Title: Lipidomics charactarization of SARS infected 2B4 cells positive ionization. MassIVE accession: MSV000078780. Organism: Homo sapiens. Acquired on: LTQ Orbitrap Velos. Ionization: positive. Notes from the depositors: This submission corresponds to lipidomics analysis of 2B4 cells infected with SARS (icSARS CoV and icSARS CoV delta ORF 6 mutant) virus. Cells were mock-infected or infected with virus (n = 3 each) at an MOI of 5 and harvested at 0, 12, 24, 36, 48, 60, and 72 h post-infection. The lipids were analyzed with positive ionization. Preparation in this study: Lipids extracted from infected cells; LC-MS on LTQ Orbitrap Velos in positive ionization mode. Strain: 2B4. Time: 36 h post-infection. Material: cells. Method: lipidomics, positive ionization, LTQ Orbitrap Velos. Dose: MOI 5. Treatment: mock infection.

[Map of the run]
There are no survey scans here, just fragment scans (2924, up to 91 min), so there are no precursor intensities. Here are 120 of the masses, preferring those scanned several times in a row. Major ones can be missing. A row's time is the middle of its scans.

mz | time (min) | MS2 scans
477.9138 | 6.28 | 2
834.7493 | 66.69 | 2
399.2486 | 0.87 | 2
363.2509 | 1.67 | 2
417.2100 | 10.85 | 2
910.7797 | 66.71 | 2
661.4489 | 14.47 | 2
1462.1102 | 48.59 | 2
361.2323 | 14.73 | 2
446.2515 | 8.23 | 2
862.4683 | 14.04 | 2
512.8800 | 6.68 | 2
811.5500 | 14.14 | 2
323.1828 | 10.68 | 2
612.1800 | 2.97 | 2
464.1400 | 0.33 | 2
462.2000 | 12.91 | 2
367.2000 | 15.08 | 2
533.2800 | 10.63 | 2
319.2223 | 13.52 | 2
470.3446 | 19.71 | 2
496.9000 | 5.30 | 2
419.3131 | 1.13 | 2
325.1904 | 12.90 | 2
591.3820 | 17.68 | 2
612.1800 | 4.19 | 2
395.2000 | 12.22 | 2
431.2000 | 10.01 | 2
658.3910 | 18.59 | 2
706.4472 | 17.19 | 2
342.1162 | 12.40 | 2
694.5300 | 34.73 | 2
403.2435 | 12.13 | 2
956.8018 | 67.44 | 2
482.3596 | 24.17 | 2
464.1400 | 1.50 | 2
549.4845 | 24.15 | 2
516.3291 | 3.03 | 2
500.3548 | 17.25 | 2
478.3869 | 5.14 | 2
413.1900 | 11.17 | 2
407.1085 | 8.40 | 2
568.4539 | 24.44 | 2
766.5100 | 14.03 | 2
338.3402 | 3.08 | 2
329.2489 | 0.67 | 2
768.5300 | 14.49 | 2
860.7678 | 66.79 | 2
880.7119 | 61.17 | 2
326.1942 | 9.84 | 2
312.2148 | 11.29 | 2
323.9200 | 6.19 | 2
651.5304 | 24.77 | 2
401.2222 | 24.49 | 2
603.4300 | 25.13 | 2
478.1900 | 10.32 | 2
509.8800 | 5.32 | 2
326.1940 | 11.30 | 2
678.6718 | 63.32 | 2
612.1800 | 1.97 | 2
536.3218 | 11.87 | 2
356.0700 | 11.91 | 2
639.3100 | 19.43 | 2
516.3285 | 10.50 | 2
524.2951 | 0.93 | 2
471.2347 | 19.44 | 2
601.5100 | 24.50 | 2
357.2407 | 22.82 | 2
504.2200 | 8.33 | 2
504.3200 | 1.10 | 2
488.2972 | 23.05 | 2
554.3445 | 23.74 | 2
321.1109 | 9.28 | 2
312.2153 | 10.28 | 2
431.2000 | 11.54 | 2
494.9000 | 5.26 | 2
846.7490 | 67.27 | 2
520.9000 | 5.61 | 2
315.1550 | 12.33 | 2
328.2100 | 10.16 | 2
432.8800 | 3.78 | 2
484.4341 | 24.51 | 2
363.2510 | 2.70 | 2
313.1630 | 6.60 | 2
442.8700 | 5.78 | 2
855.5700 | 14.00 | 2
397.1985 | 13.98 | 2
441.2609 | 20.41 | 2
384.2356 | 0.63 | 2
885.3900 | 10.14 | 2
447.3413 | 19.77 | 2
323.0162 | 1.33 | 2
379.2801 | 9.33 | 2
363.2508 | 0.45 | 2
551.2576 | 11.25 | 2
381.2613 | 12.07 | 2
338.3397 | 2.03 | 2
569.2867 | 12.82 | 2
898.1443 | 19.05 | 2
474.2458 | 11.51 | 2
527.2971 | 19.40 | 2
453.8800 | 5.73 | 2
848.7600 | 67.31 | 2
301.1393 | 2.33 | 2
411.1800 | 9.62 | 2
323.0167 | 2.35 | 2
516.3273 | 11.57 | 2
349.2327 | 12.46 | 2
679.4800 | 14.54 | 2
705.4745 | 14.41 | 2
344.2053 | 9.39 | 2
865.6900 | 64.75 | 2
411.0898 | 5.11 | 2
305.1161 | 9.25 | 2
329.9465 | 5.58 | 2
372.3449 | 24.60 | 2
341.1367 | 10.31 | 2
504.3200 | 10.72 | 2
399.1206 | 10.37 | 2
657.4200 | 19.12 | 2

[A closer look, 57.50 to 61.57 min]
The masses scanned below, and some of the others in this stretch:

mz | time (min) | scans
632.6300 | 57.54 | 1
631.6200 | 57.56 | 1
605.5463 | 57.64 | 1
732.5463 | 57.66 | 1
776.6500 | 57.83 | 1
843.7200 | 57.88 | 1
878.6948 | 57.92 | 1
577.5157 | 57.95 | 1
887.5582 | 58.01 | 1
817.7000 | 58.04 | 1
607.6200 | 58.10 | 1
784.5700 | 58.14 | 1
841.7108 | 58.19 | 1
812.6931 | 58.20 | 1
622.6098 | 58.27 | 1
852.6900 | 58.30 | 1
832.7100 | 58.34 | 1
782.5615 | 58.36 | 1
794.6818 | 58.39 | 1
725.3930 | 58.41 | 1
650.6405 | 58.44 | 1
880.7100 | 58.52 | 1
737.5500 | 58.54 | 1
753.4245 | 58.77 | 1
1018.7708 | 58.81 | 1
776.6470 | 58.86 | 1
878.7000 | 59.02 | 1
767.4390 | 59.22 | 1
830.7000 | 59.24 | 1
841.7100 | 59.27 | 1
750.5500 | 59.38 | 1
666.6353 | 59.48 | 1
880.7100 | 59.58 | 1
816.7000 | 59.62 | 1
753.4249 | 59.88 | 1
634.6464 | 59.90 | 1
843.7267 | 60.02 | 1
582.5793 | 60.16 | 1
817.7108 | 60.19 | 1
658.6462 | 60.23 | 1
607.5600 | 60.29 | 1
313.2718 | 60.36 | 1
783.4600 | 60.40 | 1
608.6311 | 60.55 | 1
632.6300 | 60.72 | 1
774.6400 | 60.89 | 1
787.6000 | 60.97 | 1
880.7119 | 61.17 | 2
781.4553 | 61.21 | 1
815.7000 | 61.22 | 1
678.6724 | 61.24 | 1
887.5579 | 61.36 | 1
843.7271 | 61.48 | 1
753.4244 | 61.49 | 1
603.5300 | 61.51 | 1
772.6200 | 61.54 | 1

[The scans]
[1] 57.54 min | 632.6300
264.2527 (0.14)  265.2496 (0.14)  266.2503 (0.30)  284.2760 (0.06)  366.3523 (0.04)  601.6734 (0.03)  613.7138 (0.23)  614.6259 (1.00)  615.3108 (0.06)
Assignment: Best ion formula, uncertain: C42H82NO2+. This scan alone may not settle the call.

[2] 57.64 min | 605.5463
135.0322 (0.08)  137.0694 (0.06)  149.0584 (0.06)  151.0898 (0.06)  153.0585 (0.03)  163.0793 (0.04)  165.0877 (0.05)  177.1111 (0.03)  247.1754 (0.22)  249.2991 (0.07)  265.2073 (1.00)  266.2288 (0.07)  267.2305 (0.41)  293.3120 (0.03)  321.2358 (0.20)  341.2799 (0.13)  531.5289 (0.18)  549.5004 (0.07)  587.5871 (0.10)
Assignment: Best ion formula, uncertain: C39H73O4+. This scan alone may not settle the call.

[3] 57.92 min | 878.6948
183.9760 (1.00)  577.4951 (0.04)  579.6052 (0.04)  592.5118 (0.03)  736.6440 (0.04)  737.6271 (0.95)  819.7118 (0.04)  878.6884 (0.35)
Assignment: Best ion formula, uncertain: C52H97NO7P+. This scan alone may not settle the call.

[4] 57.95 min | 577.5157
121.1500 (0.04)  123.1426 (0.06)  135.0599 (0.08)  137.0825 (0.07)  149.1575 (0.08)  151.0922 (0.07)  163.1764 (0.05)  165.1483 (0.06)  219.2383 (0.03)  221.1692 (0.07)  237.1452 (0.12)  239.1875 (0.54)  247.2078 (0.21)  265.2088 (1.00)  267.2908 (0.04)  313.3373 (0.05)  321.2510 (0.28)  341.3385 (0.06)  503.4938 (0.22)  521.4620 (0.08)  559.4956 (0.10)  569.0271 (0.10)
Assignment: The ion is C37H69O4+. This scan alone may not settle the call.

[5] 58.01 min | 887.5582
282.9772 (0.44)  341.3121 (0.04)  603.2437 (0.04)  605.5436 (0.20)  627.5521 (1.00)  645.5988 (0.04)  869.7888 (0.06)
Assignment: Likely the lipid PI 38:4 (C47H83O13P, [M+H]+). This scan alone may not settle the call.
Peak assignments:
605.5436 C39H73O4+
627.5521 C38H75O6+

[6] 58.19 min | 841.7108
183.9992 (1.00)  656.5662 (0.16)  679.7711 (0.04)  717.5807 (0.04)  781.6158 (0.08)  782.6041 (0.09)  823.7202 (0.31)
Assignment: A weak lead: SM 44:2;O2, C49H97N2O6P, [M+H]+. This scan alone may not settle the call.
Peak assignments:
183.9992 C3H7NO6P+

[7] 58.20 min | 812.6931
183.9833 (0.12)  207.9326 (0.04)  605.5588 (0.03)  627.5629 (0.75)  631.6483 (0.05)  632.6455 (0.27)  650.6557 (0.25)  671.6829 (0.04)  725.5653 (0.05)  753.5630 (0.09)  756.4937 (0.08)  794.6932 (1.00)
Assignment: Best ion formula, uncertain: C48H94NO8+.

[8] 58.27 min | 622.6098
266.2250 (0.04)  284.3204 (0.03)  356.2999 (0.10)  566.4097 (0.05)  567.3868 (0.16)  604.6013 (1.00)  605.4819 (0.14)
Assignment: Likely the lipid Cer 40:1;O2 (C40H79NO3, [M+H]+). This scan alone may not settle the call.
Peak assignments:
604.6013 C40H78NO2+ (loss of H2O)

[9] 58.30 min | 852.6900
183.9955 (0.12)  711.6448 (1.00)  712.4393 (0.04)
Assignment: A weak lead: HexCer 42:0;O3, C48H95NO9, [M+Na]+. This ion alone may not settle the call.
Peak assignments:
711.6448 C44H87O6+

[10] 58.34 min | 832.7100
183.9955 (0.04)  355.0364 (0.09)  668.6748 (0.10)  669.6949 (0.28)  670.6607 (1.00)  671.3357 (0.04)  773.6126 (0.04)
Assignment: Best ion formula, uncertain: C48H96NO9+. What was isolated is the M+2 isotope of that ion.

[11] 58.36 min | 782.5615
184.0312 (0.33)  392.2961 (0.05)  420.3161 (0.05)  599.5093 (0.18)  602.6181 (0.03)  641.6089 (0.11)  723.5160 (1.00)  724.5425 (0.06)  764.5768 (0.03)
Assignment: Best ion formula, uncertain: C42H82NNaO8P+. This scan alone may not settle the call.
Peak assignments:
641.6089 C40H81O5+

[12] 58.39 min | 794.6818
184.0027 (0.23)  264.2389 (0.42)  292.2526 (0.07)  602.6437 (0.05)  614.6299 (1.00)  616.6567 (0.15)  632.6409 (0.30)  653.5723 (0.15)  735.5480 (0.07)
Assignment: Ion C48H92NO7+, likely [M+H-H2O]+ of C48H93NO8; structure open. This scan alone may not settle the call.
Peak assignments:
653.5723 C40H77O6+

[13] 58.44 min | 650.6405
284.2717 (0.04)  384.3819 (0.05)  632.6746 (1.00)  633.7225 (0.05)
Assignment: Best ion formula, uncertain: C42H84NO3+. Some main peaks are unassigned, so the spectrum may be mixed.

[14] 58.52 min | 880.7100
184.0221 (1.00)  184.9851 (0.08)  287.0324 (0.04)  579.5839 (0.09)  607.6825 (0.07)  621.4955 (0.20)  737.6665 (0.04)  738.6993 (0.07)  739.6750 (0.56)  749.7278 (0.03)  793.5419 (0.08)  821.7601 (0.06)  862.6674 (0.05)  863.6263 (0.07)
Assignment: Best ion formula, uncertain: C52H99NO7P+. This scan alone may not settle the call.

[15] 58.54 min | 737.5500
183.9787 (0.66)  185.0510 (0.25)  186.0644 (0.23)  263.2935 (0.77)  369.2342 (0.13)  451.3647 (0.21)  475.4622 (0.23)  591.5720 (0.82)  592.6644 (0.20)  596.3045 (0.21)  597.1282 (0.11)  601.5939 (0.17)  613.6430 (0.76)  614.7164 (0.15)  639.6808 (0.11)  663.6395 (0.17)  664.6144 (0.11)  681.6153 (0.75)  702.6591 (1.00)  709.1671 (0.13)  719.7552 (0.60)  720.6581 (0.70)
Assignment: Best ion formula, uncertain: C42H78N2O6P+. This scan alone may not settle the call. Some main peaks are unassigned, so the spectrum may be mixed.

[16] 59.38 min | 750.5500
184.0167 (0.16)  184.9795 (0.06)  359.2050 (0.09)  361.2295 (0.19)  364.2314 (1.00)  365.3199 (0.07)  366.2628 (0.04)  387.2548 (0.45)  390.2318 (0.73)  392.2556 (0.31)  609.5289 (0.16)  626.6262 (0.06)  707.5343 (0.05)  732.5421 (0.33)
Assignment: Neutral losses: H2O to 732.5421, C2H8NO4P to 609.5289.

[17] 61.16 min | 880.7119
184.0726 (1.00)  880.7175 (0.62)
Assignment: Lipid PC O-44:4 (C52H98NO7P, [M+H]+); chains and positions are not fixed.
Peak assignments:
184.0726 C5H15NO4P+
880.7175 precursor

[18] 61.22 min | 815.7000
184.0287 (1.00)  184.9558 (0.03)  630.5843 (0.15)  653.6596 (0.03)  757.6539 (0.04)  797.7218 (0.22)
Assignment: Best ion formula, uncertain: C47H96N2O6P+. This scan alone may not settle the call.

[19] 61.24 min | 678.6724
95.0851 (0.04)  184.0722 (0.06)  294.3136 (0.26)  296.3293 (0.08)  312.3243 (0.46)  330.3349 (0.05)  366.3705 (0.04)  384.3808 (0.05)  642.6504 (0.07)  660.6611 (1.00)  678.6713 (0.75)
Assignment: Ion C44H88NO3+, likely [M+H]+ of C44H87NO3; structure open.
Peak assignments:
95.0851 C7H11+
294.3136 C20H40N+
296.3293 C20H42N+
312.3243 C20H42NO+
330.3349 C20H44NO2+
384.3808 C24H50NO2+
642.6504 C44H84NO+ (loss of 2 H2O)
660.6611 C44H86NO2+ (loss of H2O)
678.6713 precursor

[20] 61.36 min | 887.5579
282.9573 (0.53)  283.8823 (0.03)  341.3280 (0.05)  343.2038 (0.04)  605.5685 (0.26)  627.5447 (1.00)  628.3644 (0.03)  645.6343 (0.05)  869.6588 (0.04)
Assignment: A weak lead: PI 38:4, C47H83O13P, [M+H]+. This scan alone may not settle the call.

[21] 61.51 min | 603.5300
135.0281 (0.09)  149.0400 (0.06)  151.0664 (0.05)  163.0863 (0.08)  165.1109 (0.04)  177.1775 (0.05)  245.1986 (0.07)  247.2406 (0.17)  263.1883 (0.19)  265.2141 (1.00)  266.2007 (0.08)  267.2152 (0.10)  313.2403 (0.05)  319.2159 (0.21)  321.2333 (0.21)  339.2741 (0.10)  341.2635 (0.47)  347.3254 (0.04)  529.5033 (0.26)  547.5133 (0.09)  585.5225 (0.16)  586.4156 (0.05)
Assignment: Best ion formula, uncertain: C39H71O4+. This scan alone may not settle the call.

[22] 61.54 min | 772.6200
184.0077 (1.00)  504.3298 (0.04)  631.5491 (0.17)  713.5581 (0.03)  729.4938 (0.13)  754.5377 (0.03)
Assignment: Best ion formula, uncertain: C44H87NO7P+. This scan alone may not settle the call.

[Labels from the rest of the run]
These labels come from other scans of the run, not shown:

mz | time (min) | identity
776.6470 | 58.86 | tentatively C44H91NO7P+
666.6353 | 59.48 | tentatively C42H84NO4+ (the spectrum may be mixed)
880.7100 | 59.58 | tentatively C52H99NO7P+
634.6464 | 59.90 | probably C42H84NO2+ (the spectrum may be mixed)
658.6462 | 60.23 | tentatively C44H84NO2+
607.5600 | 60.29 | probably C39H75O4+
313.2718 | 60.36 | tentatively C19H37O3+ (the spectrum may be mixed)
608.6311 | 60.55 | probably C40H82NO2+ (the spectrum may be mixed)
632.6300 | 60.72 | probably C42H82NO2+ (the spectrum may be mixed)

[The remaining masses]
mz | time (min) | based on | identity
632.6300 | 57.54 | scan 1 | tentatively C42H82NO2+
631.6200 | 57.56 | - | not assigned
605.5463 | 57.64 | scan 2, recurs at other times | tentatively C39H73O4+ (perhaps background, or a peak's tail)
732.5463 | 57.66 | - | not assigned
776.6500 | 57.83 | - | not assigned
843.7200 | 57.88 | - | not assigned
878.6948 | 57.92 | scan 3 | tentatively C52H97NO7P+
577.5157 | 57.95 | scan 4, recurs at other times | probably C37H69O4+ (perhaps background, or a peak's tail)
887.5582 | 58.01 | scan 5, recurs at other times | likely PI 38:4, C47H83O13P [M+H]+ (perhaps background, or a peak's tail)
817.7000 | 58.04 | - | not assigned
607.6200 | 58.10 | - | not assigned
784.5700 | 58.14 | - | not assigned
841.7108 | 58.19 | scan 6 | tentatively SM 44:2;O2, C49H97N2O6P [M+H]+
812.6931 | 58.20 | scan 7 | tentatively C48H94NO8+
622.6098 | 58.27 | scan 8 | likely Cer 40:1;O2, C40H79NO3 [M+H]+
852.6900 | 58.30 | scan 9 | tentatively HexCer 42:0;O3, C48H95NO9 [M+Na]+
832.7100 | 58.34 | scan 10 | perhaps an isotope peak of C48H96NO9+
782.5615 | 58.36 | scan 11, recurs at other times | tentatively C42H82NNaO8P+ (perhaps background, or a peak's tail)
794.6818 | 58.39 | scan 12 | probably C48H93NO8 [M+H-H2O]+
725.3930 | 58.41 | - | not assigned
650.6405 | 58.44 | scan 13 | tentatively C42H84NO3+ (the spectrum may be mixed)
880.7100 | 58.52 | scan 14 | tentatively C52H99NO7P+
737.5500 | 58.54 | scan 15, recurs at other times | tentatively C42H78N2O6P+ (the spectrum may be mixed) (perhaps background, or a peak's tail)
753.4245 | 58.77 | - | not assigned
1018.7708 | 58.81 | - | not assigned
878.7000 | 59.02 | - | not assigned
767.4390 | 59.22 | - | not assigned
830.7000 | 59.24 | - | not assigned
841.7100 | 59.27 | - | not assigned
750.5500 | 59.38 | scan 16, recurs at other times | not assigned (perhaps background, or a peak's tail)
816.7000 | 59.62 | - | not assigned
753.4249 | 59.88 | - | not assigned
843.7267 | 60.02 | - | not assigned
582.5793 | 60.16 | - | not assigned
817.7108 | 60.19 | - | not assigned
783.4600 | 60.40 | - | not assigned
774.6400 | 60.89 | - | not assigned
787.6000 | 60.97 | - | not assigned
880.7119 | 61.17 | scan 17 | PC O-44:4, C52H98NO7P [M+H]+
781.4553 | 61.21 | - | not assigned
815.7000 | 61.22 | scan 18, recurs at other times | tentatively C47H96N2O6P+ (perhaps background, or a peak's tail)
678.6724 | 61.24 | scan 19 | probably C44H87NO3 [M+H]+
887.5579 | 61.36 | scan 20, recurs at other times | tentatively PI 38:4, C47H83O13P [M+H]+ (perhaps background, or a peak's tail)
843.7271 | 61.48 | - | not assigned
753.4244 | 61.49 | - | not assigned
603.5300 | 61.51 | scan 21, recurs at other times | tentatively C39H71O4+ (perhaps background, or a peak's tail)
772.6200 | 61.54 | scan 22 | tentatively C44H87NO7P+